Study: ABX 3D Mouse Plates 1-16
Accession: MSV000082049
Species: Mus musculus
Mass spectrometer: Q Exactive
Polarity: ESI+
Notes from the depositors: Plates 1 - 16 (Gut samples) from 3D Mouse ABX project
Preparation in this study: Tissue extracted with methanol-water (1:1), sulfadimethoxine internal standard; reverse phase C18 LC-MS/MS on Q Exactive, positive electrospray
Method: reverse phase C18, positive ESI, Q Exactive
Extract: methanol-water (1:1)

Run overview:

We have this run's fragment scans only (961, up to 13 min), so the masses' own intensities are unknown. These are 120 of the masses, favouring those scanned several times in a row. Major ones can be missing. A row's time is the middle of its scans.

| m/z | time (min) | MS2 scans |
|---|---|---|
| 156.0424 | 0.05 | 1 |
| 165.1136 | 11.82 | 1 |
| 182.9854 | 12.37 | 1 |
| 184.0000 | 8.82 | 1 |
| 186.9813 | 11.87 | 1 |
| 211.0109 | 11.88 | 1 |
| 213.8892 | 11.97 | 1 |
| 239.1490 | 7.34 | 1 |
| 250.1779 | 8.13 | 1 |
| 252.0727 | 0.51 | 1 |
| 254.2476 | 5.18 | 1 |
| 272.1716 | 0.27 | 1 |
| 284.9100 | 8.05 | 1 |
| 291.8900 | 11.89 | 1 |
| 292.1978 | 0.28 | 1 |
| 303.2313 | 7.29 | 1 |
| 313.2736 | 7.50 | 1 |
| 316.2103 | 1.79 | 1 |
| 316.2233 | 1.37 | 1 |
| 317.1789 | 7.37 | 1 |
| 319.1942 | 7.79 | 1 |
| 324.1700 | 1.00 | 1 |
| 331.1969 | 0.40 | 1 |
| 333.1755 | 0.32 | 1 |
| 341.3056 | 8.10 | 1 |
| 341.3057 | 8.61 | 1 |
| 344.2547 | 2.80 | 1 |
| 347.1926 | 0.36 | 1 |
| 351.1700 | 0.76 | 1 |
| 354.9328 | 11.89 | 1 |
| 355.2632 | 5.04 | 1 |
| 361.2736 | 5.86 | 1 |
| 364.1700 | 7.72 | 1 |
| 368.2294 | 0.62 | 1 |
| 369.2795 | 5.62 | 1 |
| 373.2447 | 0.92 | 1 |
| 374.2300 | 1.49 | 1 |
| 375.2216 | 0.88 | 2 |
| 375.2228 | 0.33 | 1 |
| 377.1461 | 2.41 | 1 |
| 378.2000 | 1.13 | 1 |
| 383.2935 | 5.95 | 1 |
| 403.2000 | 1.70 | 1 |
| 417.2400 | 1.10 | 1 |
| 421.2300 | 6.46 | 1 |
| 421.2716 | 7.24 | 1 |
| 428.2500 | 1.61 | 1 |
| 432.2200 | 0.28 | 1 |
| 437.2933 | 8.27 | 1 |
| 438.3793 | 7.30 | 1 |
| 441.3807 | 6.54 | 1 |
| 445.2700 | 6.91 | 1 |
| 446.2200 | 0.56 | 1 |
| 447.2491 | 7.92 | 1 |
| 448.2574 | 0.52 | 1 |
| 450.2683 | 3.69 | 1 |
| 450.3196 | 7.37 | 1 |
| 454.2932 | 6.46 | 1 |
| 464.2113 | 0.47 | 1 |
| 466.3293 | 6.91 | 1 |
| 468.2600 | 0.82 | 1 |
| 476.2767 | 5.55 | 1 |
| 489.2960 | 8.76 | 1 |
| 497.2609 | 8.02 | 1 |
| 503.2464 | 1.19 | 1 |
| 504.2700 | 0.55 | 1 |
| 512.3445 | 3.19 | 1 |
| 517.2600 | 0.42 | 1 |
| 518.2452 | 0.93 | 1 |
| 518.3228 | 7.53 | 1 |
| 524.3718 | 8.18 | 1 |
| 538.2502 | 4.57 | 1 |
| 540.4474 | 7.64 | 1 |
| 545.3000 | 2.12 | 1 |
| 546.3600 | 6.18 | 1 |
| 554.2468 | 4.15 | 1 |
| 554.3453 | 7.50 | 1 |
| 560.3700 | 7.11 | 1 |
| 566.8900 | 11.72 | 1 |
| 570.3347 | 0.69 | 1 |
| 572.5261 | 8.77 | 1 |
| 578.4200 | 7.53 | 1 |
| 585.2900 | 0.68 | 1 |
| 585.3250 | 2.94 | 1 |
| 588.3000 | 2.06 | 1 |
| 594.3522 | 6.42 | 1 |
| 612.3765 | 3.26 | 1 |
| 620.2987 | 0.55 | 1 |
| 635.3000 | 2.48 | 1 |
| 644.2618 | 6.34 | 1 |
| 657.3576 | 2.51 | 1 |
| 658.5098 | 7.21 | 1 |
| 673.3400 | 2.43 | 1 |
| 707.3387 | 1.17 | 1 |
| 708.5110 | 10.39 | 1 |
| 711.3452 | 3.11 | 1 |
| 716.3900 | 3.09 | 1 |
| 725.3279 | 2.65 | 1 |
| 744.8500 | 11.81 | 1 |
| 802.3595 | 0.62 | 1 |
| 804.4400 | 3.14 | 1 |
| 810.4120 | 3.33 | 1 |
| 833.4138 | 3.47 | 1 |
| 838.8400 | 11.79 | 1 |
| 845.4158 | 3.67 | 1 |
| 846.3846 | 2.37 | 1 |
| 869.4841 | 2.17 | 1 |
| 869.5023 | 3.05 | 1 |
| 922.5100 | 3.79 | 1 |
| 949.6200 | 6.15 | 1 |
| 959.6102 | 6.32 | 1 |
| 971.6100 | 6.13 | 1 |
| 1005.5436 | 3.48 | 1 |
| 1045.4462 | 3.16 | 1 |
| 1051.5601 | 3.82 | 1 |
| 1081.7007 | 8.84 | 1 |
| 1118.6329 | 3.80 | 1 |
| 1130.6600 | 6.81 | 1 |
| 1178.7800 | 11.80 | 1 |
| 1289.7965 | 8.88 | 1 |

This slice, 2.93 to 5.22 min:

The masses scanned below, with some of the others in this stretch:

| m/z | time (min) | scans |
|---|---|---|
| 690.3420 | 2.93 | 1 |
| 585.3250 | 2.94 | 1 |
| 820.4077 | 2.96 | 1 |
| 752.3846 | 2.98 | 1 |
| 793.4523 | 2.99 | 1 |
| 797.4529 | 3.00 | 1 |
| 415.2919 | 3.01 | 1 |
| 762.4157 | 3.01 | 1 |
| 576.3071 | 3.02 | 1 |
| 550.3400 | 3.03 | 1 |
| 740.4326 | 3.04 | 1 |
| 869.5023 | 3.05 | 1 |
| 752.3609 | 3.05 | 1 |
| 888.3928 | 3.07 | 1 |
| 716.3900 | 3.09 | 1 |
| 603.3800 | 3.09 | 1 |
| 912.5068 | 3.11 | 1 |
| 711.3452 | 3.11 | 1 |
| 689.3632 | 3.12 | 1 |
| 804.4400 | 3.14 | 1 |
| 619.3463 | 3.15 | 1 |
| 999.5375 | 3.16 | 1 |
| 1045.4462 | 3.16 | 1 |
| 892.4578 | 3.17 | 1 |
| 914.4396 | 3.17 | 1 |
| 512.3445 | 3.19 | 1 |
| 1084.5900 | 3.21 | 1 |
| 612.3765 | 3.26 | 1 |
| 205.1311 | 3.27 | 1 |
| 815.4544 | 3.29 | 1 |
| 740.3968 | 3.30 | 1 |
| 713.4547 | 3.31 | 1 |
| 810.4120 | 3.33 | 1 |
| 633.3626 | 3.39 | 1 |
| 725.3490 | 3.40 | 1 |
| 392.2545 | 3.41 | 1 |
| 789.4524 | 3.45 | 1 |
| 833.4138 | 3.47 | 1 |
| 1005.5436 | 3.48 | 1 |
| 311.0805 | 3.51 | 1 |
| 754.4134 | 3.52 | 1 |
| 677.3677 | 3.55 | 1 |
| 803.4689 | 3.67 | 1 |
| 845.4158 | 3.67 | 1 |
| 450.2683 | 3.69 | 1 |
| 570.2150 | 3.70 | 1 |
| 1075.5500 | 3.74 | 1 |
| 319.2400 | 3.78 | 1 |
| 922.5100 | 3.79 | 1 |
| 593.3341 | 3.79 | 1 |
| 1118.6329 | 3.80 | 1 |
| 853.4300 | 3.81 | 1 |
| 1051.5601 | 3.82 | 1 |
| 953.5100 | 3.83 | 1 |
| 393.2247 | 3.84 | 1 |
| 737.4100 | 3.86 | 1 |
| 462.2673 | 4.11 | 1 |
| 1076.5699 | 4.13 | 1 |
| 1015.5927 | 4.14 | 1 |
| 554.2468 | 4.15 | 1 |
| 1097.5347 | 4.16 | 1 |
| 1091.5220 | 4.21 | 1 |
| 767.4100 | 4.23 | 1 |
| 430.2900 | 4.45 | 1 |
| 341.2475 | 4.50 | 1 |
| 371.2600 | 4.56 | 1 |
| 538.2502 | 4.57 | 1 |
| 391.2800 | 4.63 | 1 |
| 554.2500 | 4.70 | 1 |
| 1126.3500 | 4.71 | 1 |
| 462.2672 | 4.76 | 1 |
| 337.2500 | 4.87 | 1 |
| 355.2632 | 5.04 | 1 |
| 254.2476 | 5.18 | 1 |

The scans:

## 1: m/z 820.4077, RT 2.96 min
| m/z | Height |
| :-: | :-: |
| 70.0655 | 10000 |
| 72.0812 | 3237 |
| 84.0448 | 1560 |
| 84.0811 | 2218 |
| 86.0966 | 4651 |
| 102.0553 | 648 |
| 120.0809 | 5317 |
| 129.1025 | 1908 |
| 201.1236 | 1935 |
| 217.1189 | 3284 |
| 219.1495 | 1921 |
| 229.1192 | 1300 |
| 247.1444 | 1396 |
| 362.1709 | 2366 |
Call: Low-mass fragments fit 120.0809 C8H10N+, 102.0553 C4H8NO2+, 86.0966 C5H12N+, 84.0811 C5H10N+, 84.0448 C4H6NO+, 72.0812 C4H10N+, 70.0655 C4H8N+.

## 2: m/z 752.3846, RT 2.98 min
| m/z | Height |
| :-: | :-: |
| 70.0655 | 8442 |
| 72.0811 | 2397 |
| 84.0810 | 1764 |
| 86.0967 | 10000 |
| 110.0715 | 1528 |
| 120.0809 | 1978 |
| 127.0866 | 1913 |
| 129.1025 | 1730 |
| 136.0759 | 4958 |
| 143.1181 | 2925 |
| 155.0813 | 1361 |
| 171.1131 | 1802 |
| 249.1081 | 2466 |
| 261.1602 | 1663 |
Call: Low-mass fragments fit 171.1131 C8H15N2O2+, 143.1181 C7H15N2O+, 136.0759 C8H10NO+, 127.0866 C6H11N2O+, 120.0809 C8H10N+, 110.0715 C5H8N3+, 86.0967 C5H12N+, 84.0810 C5H10N+, 72.0811 C4H10N+, 70.0655 C4H8N+.

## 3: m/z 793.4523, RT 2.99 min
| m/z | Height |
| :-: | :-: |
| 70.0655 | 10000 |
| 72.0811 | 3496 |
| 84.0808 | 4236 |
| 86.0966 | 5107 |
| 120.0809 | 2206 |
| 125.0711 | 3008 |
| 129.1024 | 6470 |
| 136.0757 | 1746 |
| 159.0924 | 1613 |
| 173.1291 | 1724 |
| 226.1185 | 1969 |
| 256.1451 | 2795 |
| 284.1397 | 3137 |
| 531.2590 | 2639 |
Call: Low-mass fragments fit 159.0924 C10H11N2+, 136.0757 C8H10NO+, 125.0711 C6H9N2O+, 120.0809 C8H10N+, 86.0966 C5H12N+, 84.0808 C5H10N+, 72.0811 C4H10N+, 70.0655 C4H8N+.

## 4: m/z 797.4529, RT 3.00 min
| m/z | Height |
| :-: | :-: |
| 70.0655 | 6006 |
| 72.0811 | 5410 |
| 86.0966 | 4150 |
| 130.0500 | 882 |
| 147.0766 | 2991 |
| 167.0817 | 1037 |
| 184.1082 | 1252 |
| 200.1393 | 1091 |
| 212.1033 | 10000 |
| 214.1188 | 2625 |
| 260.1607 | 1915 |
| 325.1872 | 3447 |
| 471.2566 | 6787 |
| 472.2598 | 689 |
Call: C35H61N10O11+; most likely C35H60N10O11 as [M+H]+. No structure assigned. Likely class: Polypeptides.
Fragment ions:
- m/z 70.0655 C4H8N+
- m/z 72.0811 C4H10N+
- m/z 86.0966 C5H12N+
- m/z 130.0500 C5H8NO3+
- m/z 147.0766 C5H11N2O3+
- m/z 167.0817 C8H11N2O2+
- m/z 184.1082 C8H14N3O2+
- m/z 200.1393 C9H18N3O2+
- m/z 212.1033 C9H14N3O3+
- m/z 214.1188 C9H16N3O3+
- m/z 260.1607 C11H22N3O4+

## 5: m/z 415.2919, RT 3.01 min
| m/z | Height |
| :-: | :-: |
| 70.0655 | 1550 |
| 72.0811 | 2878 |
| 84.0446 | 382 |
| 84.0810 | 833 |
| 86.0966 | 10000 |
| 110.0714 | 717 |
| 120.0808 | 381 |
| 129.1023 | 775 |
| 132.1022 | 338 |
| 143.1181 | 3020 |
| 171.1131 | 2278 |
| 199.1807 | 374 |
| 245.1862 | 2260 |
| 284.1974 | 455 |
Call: Tentatively CC(C)CC(NC(=O)C(CC(C)C)NC(=O)C(NC(=O)C(C)N)C(C)C)C(=O)O or a related isomer (C20H38N4O5, [M+H]+). Likely class: Polypeptides.
Fragment ions:
- m/z 70.0655 C4H8N+
- m/z 72.0811 C4H10N+
- m/z 84.0810 C5H10N+
- m/z 86.0966 C5H12N+
- m/z 110.0714 C5H8N3+
- m/z 143.1181 C7H15N2O+
- m/z 171.1131 C8H15N2O2+
- m/z 245.1862 C12H25N2O3+
- m/z 284.1974 C14H26N3O3+

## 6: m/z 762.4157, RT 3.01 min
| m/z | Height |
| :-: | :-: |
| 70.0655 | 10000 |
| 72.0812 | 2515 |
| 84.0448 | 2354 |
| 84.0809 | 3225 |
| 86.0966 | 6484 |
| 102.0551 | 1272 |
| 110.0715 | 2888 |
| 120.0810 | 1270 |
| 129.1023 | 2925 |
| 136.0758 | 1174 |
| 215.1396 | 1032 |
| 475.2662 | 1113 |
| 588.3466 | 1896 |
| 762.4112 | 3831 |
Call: Low-mass fragments fit 136.0758 C8H10NO+, 120.0810 C8H10N+, 110.0715 C5H8N3+, 102.0551 C4H8NO2+, 86.0966 C5H12N+, 84.0809 C5H10N+, 84.0448 C4H6NO+, 72.0812 C4H10N+, 70.0655 C4H8N+.

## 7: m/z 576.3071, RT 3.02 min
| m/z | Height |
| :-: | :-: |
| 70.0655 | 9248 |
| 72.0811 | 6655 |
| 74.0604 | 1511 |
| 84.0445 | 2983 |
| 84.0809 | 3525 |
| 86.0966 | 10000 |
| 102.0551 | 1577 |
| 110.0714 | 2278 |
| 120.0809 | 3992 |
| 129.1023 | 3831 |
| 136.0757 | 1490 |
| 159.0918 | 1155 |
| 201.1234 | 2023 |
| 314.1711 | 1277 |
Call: C25H46N5O8S+; most likely C25H45N5O8S as [M+H]+. No structure assigned.
Fragment ions:
- m/z 70.0655 C4H8N+
- m/z 72.0811 C4H10N+
- m/z 74.0604 C3H8NO+
- m/z 84.0445 C4H6NO+
- m/z 84.0809 C5H10N+
- m/z 86.0966 C5H12N+
- m/z 102.0551 C4H8NO2+
- m/z 110.0714 C5H8N3+
- m/z 120.0809 C8H10N+
- m/z 136.0757 C8H10NO+
- m/z 159.0918 C10H11N2+
- m/z 201.1234 C9H17N2O3+
- m/z 314.1711 C14H24N3O5+

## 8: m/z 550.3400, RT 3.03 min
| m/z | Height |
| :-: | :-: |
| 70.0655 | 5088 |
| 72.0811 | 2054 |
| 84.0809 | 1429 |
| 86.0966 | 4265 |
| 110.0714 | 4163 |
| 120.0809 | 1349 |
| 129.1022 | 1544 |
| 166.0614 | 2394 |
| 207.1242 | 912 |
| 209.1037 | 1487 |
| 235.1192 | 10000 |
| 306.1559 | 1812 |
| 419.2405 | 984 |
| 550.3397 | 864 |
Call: Low-mass fragments fit 120.0809 C8H10N+, 110.0714 C5H8N3+, 86.0966 C5H12N+, 84.0809 C5H10N+, 72.0811 C4H10N+, 70.0655 C4H8N+.

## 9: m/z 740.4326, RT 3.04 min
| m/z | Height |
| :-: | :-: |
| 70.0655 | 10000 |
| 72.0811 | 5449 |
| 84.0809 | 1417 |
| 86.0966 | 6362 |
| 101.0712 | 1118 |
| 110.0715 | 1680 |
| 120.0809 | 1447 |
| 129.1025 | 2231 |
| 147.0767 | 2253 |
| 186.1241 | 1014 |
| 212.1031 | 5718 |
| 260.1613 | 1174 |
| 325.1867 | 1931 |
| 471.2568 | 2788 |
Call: Low-mass fragments fit 147.0767 C5H11N2O3+, 120.0809 C8H10N+, 110.0715 C5H8N3+, 101.0712 C4H9N2O+, 86.0966 C5H12N+, 84.0809 C5H10N+, 72.0811 C4H10N+, 70.0655 C4H8N+.

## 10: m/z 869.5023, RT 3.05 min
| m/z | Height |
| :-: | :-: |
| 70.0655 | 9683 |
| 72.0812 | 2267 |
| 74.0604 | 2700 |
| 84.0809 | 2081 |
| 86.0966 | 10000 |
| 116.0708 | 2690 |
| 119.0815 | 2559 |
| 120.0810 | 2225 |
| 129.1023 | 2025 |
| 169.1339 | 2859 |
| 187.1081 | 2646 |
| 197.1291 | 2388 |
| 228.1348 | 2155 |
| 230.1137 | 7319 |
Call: Low-mass fragments fit 169.1339 C9H17N2O+, 120.0810 C8H10N+, 119.0815 C4H11N2O2+, 116.0708 C5H10NO2+, 86.0966 C5H12N+, 84.0809 C5H10N+, 74.0604 C3H8NO+, 72.0812 C4H10N+, 70.0655 C4H8N+.

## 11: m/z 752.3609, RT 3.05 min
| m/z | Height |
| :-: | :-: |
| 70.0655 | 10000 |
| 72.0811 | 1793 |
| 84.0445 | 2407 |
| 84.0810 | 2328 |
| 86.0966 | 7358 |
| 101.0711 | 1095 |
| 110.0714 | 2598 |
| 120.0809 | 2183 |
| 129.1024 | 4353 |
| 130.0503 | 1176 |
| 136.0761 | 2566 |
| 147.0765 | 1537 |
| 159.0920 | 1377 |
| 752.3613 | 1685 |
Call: Low-mass fragments fit 159.0920 C10H11N2+, 147.0765 C5H11N2O3+, 136.0761 C8H10NO+, 130.0503 C5H8NO3+, 120.0809 C8H10N+, 110.0714 C5H8N3+, 101.0711 C4H9N2O+, 86.0966 C5H12N+, 84.0810 C5H10N+, 84.0445 C4H6NO+, 72.0811 C4H10N+, 70.0655 C4H8N+. Candidate ion formulas, none certain: C36H54N3O14+, score 0.11.

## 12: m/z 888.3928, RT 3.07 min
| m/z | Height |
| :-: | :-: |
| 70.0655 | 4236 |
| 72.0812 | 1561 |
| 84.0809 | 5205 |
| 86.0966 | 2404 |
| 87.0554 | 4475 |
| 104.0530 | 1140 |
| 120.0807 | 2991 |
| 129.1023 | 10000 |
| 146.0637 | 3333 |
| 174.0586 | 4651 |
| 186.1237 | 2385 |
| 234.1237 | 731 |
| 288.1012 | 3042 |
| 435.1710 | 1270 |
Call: C40H58N9O12S+; most likely C40H57N9O12S as [M+H]+. No structure assigned. Likely class: Carboxylic acids and derivatives.
Fragment ions:
- m/z 70.0655 C4H8N+
- m/z 72.0812 C4H10N+
- m/z 84.0809 C5H10N+
- m/z 86.0966 C5H12N+
- m/z 87.0554 C3H7N2O+
- m/z 104.0530 C4H10NS+
- m/z 120.0807 C8H10N+
- m/z 146.0637 C6H12NOS+
- m/z 174.0586 C7H12NO2S+
- m/z 186.1237 C8H16N3O2+

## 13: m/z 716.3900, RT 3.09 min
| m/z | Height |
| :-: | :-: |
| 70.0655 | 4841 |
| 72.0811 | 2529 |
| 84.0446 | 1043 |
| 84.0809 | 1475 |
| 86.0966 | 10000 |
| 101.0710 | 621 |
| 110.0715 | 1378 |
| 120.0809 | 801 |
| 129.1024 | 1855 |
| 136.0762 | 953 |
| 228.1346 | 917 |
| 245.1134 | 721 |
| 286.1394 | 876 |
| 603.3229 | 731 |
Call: Low-mass fragments fit 136.0762 C8H10NO+, 120.0809 C8H10N+, 110.0715 C5H8N3+, 101.0710 C4H9N2O+, 86.0966 C5H12N+, 84.0809 C5H10N+, 84.0446 C4H6NO+, 72.0811 C4H10N+, 70.0655 C4H8N+. Candidate ion formulas, none certain: C41H54N3O8+, score 0.08.

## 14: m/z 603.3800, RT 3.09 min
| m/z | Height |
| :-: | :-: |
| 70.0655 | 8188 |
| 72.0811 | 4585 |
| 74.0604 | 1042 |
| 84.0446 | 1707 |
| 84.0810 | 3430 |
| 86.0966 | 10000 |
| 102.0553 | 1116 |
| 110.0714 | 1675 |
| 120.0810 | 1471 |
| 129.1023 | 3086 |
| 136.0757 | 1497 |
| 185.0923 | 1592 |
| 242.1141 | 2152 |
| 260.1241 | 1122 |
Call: Low-mass fragments fit 136.0757 C8H10NO+, 120.0810 C8H10N+, 110.0714 C5H8N3+, 102.0553 C4H8NO2+, 86.0966 C5H12N+, 84.0810 C5H10N+, 84.0446 C4H6NO+, 74.0604 C3H8NO+, 72.0811 C4H10N+, 70.0655 C4H8N+.

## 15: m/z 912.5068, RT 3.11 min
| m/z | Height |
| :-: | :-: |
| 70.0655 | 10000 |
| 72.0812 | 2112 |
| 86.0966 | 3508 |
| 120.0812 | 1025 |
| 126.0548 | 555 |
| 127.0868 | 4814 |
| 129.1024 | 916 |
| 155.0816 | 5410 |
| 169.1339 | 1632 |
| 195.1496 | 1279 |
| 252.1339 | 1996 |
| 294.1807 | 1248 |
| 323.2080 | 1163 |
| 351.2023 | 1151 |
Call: Low-mass fragments fit 169.1339 C9H17N2O+, 155.0816 C7H11N2O2+, 127.0868 C6H11N2O+, 120.0812 C8H10N+, 86.0966 C5H12N+, 72.0812 C4H10N+, 70.0655 C4H8N+.

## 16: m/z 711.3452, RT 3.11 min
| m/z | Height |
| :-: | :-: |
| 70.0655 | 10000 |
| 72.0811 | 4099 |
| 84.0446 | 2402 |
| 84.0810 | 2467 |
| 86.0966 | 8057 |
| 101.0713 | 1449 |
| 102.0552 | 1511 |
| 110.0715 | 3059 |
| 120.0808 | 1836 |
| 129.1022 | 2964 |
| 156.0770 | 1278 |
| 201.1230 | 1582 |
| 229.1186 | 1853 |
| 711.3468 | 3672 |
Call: Low-mass fragments fit 156.0770 C6H10N3O2+, 120.0808 C8H10N+, 110.0715 C5H8N3+, 102.0552 C4H8NO2+, 101.0713 C4H9N2O+, 86.0966 C5H12N+, 84.0810 C5H10N+, 84.0446 C4H6NO+, 72.0811 C4H10N+, 70.0655 C4H8N+.

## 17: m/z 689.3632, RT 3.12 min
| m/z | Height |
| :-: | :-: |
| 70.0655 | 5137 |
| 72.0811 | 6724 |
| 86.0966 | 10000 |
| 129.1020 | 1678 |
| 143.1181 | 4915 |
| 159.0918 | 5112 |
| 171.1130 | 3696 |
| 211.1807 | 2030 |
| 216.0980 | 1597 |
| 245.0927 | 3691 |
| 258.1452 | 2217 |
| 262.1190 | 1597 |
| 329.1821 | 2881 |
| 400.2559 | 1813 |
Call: Best ion formula, uncertain: C32H49N8O9+.
Fragment ions:
- m/z 70.0655 C4H8N+
- m/z 72.0811 C4H10N+
- m/z 86.0966 C5H12N+
- m/z 143.1181 C7H15N2O+
- m/z 159.0918 C10H11N2+
- m/z 171.1130 C8H15N2O2+
- m/z 211.1807 C12H23N2O+
- m/z 216.0980 C8H14N3O4+
- m/z 245.0927 C13H13N2O3+
- m/z 258.1452 C11H20N3O4+
- m/z 262.1190 C13H16N3O3+

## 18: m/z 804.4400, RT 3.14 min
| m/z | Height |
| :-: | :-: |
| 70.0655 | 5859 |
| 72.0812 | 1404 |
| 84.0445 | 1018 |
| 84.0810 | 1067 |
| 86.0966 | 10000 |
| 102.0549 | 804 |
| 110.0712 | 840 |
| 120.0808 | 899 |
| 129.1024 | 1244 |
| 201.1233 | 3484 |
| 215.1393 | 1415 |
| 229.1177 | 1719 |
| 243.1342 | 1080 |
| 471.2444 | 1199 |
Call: Low-mass fragments fit 120.0808 C8H10N+, 110.0712 C5H8N3+, 102.0549 C4H8NO2+, 86.0966 C5H12N+, 84.0810 C5H10N+, 84.0445 C4H6NO+, 72.0812 C4H10N+, 70.0655 C4H8N+.

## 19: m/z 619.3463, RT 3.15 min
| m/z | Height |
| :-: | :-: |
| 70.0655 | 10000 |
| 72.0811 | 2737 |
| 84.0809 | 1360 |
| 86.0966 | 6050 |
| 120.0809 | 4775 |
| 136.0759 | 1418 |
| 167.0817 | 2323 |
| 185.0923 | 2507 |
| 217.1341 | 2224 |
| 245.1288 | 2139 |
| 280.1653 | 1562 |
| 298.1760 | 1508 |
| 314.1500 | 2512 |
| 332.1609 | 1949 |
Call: C30H47N6O8+; most likely C30H46N6O8 as [M+H]+. No structure assigned.
Fragment ions:
- m/z 70.0655 C4H8N+
- m/z 72.0811 C4H10N+
- m/z 84.0809 C5H10N+
- m/z 86.0966 C5H12N+
- m/z 120.0809 C8H10N+
- m/z 136.0759 C8H10NO+
- m/z 167.0817 C8H11N2O2+
- m/z 185.0923 C8H13N2O3+
- m/z 217.1341 C13H17N2O+
- m/z 245.1288 C14H17N2O2+
- m/z 280.1653 C14H22N3O3+
- m/z 298.1760 C14H24N3O4+
- m/z 314.1500 C17H20N3O3+
- m/z 332.1609 C17H22N3O4+
Ranked candidates for C30H46N6O8 [M+H]+:
- CC(C)CC(NC(=O)C(CO)NC(=O)C1CCCN1C(=O)C(N)Cc1ccccc1)C(=O)NC(C(=O)NCC(=O)O)C(C)C (in silico) (0.10)
- CCC(C)C(NC(=O)C(CO)NC(=O)C1CCCN1C(=O)C(N)Cc1ccccc1)C(=O)NC(C(=O)NCC(=O)O)C(C)C (in silico) (0.03)
- not listed (0.87)

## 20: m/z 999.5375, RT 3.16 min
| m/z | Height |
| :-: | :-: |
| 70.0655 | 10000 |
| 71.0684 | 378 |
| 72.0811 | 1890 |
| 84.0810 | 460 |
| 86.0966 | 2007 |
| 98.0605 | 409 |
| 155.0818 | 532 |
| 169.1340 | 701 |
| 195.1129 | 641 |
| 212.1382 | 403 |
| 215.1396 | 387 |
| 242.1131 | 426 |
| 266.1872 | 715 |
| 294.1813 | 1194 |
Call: Low-mass fragments fit 169.1340 C9H17N2O+, 155.0818 C7H11N2O2+, 86.0966 C5H12N+, 72.0811 C4H10N+, 70.0655 C4H8N+.

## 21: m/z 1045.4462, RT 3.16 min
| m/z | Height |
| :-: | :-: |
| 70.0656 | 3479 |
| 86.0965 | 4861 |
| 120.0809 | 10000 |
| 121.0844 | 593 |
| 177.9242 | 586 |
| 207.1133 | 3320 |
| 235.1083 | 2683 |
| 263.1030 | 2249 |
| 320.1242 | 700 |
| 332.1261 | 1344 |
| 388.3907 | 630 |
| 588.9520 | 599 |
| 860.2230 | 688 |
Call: Best ion formula, uncertain: C46H65N10O18+.
Fragment ions:
- m/z 70.0656 C4H8N+
- m/z 86.0965 C5H12N+
- m/z 120.0809 C8H10N+
- m/z 207.1133 C11H15N2O2+
- m/z 235.1083 C12H15N2O3+
- m/z 263.1030 C13H15N2O4+
- m/z 320.1242 C15H18N3O5+
- m/z 388.3907 C22H50N3O2+

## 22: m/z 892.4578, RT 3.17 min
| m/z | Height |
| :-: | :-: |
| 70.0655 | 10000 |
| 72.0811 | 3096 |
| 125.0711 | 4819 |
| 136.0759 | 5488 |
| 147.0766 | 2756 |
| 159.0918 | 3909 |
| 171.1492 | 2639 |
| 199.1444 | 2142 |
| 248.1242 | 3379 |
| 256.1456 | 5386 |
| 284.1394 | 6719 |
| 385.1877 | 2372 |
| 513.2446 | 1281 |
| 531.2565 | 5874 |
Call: Likely CC(C)C(N)C(=O)NC(C(=O)NC(Cc1ccc(O)cc1)C(=O)N1CCCC1C(=O)NC(Cc1c[nH]c2ccccc12)C(=O)NC(C(=O)NC(CCC(N)=O)C(=O)O)C(C)O)C(C)C or a close isomer (C44H61N9O11, [M+H]+). Likely class: Polypeptides.
Fragment ions:
- m/z 70.0655 C4H8N+
- m/z 72.0811 C4H10N+
- m/z 125.0711 C6H9N2O+
- m/z 136.0759 C8H10NO+
- m/z 147.0766 C5H11N2O3+
- m/z 159.0918 C10H11N2+
- m/z 171.1492 C9H19N2O+
- m/z 199.1444 C10H19N2O2+
- m/z 248.1242 C9H18N3O5+
- m/z 256.1456 C15H18N3O+
- m/z 284.1394 C16H18N3O2+

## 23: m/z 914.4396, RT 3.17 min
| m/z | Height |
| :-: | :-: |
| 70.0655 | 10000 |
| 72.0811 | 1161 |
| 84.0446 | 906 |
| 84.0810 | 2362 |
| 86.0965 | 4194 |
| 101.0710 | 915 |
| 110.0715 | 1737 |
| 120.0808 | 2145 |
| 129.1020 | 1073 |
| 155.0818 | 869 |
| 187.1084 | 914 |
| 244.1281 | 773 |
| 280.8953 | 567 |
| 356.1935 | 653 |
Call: Comes out with scan 22, and together they fit one molecule, C44H61N9O11, as [M+H]+ there and [M+Na]+ here. Likely CC(C)C(N)C(=O)NC(C(=O)NC(Cc1ccc(O)cc1)C(=O)N1CCCC1C(=O)NC(Cc1c[nH]c2ccccc12)C(=O)NC(C(=O)NC(CCC(N)=O)C(=O)O)C(C)O)C(C)C or a close isomer (C44H61N9O11, [M+Na]+). Another ion of the same compound would help confirm this.
Fragment ions:
- m/z 70.0655 C4H8N+
- m/z 72.0811 C4H10N+
- m/z 84.0446 C4H6NO+
- m/z 84.0810 C5H10N+
- m/z 86.0965 C5H12N+
- m/z 101.0710 C4H9N2O+
- m/z 110.0715 C5H8N3+
- m/z 120.0808 C8H10N+
- m/z 155.0818 C7H11N2O2+
- m/z 187.1084 C8H15N2O3+

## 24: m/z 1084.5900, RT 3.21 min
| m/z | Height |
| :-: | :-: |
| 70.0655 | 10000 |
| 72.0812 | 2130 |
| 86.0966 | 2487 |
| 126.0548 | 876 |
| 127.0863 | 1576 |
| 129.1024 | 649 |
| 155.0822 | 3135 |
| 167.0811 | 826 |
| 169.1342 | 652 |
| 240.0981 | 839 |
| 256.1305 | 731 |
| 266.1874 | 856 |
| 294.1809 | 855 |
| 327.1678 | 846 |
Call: Low-mass fragments fit 169.1342 C9H17N2O+, 86.0966 C5H12N+, 72.0812 C4H10N+, 70.0655 C4H8N+.

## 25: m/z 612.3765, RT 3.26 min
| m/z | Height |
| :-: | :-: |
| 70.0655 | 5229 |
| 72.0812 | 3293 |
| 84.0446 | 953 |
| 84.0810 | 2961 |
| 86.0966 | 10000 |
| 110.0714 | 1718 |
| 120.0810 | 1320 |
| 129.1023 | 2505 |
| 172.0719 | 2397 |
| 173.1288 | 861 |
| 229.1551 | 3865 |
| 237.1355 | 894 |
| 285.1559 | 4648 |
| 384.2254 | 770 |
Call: Low-mass fragments fit 173.1288 C8H17N2O2+, 172.0719 C6H10N3O3+, 120.0810 C8H10N+, 110.0714 C5H8N3+, 86.0966 C5H12N+, 84.0810 C5H10N+, 84.0446 C4H6NO+, 72.0812 C4H10N+, 70.0655 C4H8N+.

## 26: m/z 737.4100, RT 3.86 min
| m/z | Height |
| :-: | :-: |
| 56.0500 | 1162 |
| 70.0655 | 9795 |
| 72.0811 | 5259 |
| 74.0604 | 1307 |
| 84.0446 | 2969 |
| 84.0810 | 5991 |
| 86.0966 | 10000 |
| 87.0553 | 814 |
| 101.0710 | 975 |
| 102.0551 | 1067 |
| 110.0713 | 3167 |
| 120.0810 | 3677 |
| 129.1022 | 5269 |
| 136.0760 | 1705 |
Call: Low-mass fragments fit 136.0760 C8H10NO+, 120.0810 C8H10N+, 110.0713 C5H8N3+, 102.0551 C4H8NO2+, 101.0710 C4H9N2O+, 87.0553 C3H7N2O+, 86.0966 C5H12N+, 84.0810 C5H10N+, 84.0446 C4H6NO+, 74.0604 C3H8NO+, 72.0811 C4H10N+, 70.0655 C4H8N+, 56.0500 C3H6N+.

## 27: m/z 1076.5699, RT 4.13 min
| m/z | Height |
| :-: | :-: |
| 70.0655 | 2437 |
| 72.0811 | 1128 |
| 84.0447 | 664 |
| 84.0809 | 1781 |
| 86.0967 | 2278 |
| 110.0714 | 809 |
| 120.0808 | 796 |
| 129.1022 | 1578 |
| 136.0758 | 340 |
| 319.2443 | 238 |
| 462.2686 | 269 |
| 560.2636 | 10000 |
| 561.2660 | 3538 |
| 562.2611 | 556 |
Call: Low-mass fragments fit 120.0808 C8H10N+, 110.0714 C5H8N3+, 86.0967 C5H12N+, 84.0809 C5H10N+, 84.0447 C4H6NO+, 72.0811 C4H10N+, 70.0655 C4H8N+.

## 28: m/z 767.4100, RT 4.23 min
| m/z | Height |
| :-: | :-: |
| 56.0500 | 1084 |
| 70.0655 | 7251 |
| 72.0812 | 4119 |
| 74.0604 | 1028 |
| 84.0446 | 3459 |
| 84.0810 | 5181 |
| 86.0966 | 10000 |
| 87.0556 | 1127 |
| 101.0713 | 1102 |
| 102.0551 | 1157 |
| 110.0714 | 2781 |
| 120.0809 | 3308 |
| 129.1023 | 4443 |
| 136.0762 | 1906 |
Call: Low-mass fragments fit 136.0762 C8H10NO+, 120.0809 C8H10N+, 110.0714 C5H8N3+, 102.0551 C4H8NO2+, 101.0713 C4H9N2O+, 87.0556 C3H7N2O+, 86.0966 C5H12N+, 84.0810 C5H10N+, 84.0446 C4H6NO+, 74.0604 C3H8NO+, 72.0812 C4H10N+, 70.0655 C4H8N+, 56.0500 C3H6N+.

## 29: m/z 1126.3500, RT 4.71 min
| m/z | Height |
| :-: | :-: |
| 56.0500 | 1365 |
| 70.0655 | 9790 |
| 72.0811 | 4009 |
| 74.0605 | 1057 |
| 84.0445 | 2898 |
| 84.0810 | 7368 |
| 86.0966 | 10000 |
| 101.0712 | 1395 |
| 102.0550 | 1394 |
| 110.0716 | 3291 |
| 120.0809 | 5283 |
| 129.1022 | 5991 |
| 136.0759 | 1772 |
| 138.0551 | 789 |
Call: Low-mass fragments fit 138.0551 C7H8NO2+, 136.0759 C8H10NO+, 120.0809 C8H10N+, 102.0550 C4H8NO2+, 101.0712 C4H9N2O+, 86.0966 C5H12N+, 84.0810 C5H10N+, 84.0445 C4H6NO+, 74.0605 C3H8NO+, 72.0811 C4H10N+, 70.0655 C4H8N+, 56.0500 C3H6N+.

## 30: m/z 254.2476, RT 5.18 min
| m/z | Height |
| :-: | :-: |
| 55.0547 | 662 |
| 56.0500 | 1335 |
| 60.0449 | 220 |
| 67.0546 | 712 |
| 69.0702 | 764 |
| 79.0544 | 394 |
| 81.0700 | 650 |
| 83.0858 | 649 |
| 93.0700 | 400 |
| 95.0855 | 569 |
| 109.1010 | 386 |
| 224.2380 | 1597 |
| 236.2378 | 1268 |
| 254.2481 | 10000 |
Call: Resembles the [M+H-H2O]+ spectrum of SPB 18:1;O2 (m/z 282.2791); the precursor differs by -C2H4. Ion formula C16H32NO+. The link is tentative.
Fragment ions:
- m/z 55.0547 C4H7+
- m/z 56.0500 C3H6N+
- m/z 60.0449 C2H6NO+
- m/z 67.0546 C5H7+
- m/z 69.0702 C5H9+
- m/z 79.0544 C6H7+
- m/z 81.0700 C6H9+
- m/z 83.0858 C6H11+
- m/z 93.0700 C7H9+
- m/z 95.0855 C7H11+
- m/z 109.1010 C8H13+
- m/z 224.2380 C15H30N+ loss of CH2O
- m/z 236.2378 C16H30N+ loss of H2O
- m/z 254.2481 C16H32NO+ (precursor)

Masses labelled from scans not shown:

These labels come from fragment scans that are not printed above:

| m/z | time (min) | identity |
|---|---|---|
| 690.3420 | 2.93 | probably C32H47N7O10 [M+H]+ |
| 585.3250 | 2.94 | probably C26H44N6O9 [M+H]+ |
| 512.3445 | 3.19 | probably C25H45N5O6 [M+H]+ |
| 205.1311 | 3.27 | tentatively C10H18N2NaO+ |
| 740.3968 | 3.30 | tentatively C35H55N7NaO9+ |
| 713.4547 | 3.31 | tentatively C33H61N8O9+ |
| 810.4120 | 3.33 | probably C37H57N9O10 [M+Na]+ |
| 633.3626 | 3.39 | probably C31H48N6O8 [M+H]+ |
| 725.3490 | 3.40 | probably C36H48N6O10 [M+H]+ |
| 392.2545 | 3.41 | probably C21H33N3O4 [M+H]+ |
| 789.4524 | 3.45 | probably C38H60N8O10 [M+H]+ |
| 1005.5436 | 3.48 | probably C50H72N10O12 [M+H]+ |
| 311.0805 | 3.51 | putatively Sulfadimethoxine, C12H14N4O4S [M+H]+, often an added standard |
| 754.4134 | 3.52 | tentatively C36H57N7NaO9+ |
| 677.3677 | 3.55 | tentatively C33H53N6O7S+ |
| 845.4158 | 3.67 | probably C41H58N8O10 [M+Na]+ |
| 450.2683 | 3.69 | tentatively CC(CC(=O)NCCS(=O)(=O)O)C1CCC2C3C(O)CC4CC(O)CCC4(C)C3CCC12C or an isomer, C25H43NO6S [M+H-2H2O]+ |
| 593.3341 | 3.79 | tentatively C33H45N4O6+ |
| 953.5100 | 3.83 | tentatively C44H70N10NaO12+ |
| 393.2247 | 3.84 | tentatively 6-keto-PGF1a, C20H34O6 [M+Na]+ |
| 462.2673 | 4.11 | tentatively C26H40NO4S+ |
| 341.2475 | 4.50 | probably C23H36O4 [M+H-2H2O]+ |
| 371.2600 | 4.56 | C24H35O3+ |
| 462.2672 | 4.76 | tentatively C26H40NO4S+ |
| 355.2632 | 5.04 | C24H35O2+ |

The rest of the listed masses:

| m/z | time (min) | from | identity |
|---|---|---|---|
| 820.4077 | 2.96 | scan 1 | not assigned |
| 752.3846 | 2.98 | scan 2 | not assigned |
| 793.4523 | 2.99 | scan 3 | not assigned |
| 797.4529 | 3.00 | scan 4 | probably C35H60N10O11 [M+H]+ |
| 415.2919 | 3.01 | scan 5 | tentatively CC(C)CC(NC(=O)C(CC(C)C)NC(=O)C(NC(=O)C(C)N)C(C)C)C(=O)O or an isomer, C20H38N4O5 [M+H]+ |
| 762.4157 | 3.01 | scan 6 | not assigned |
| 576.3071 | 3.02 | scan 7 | probably C25H45N5O8S [M+H]+ |
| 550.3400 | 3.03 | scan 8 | not assigned |
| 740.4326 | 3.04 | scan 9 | not assigned |
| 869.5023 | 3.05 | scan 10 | not assigned |
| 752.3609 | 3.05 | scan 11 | not assigned |
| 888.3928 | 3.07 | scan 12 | probably C40H57N9O12S [M+H]+ |
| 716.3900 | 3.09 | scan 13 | not assigned |
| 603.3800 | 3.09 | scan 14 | not assigned |
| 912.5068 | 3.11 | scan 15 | not assigned |
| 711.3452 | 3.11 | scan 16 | not assigned |
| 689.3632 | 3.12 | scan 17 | tentatively C32H49N8O9+ |
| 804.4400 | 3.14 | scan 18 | not assigned |
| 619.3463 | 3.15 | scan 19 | probably C30H46N6O8 [M+H]+ |
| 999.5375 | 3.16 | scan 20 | not assigned |
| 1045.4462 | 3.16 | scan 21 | tentatively C46H65N10O18+ |
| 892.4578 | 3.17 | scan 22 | likely CC(C)C(N)C(=O)NC(C(=O)NC(Cc1ccc(O)cc1)C(=O)N1CCCC1C(=O)NC(Cc1c[nH]c2ccccc12)C(=O)NC(C(=O)NC(CCC(N)=O)C(=O)O)C(C)O)C(C)C or an isomer, C44H61N9O11 [M+H]+ |
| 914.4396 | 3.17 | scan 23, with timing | probably [M+Na]+ of the molecule that gives 892.4578 (C44H61N9O11) |
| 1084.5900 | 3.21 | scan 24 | not assigned |
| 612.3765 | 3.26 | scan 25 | not assigned |
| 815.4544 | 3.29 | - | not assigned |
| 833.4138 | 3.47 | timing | probably [M+2Na-H]+ of the molecule that gives 789.4524 (C38H60N8O10) |
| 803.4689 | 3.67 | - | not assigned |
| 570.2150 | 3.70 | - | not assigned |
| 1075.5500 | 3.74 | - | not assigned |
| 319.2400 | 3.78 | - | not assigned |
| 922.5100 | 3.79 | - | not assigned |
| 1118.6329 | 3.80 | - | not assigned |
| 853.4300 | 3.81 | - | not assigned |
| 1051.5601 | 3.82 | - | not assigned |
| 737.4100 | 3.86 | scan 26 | not assigned |
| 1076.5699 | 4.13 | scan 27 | not assigned |
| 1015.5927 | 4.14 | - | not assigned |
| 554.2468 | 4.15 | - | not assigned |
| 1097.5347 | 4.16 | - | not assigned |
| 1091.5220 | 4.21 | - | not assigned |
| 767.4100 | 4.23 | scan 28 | not assigned |
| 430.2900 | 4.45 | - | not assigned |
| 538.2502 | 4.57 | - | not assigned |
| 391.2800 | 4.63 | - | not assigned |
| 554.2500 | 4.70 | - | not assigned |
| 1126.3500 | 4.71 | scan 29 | not assigned |
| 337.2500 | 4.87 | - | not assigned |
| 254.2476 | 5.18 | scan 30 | C16H32NO+ |

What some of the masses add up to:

- At 3.17 min, 2 masses probably come from one molecule, likely CC(C)C(N)C(=O)NC(C(=O)NC(Cc1ccc(O)cc1)C(=O)N1CCCC1C(=O)NC(Cc1c[nH]c2ccccc12)C(=O)NC(C(=O)NC(CCC(N)=O)C(=O)O)C(C)O)C(C)C or an isomer (C44H61N9O11): 892.4578 [M+H]+ and 914.4396 [M+Na]+.
- At 3.45 min, 2 masses probably come from one molecule, C38H60N8O10: 789.4524 [M+H]+ and 833.4138 [M+2Na-H]+.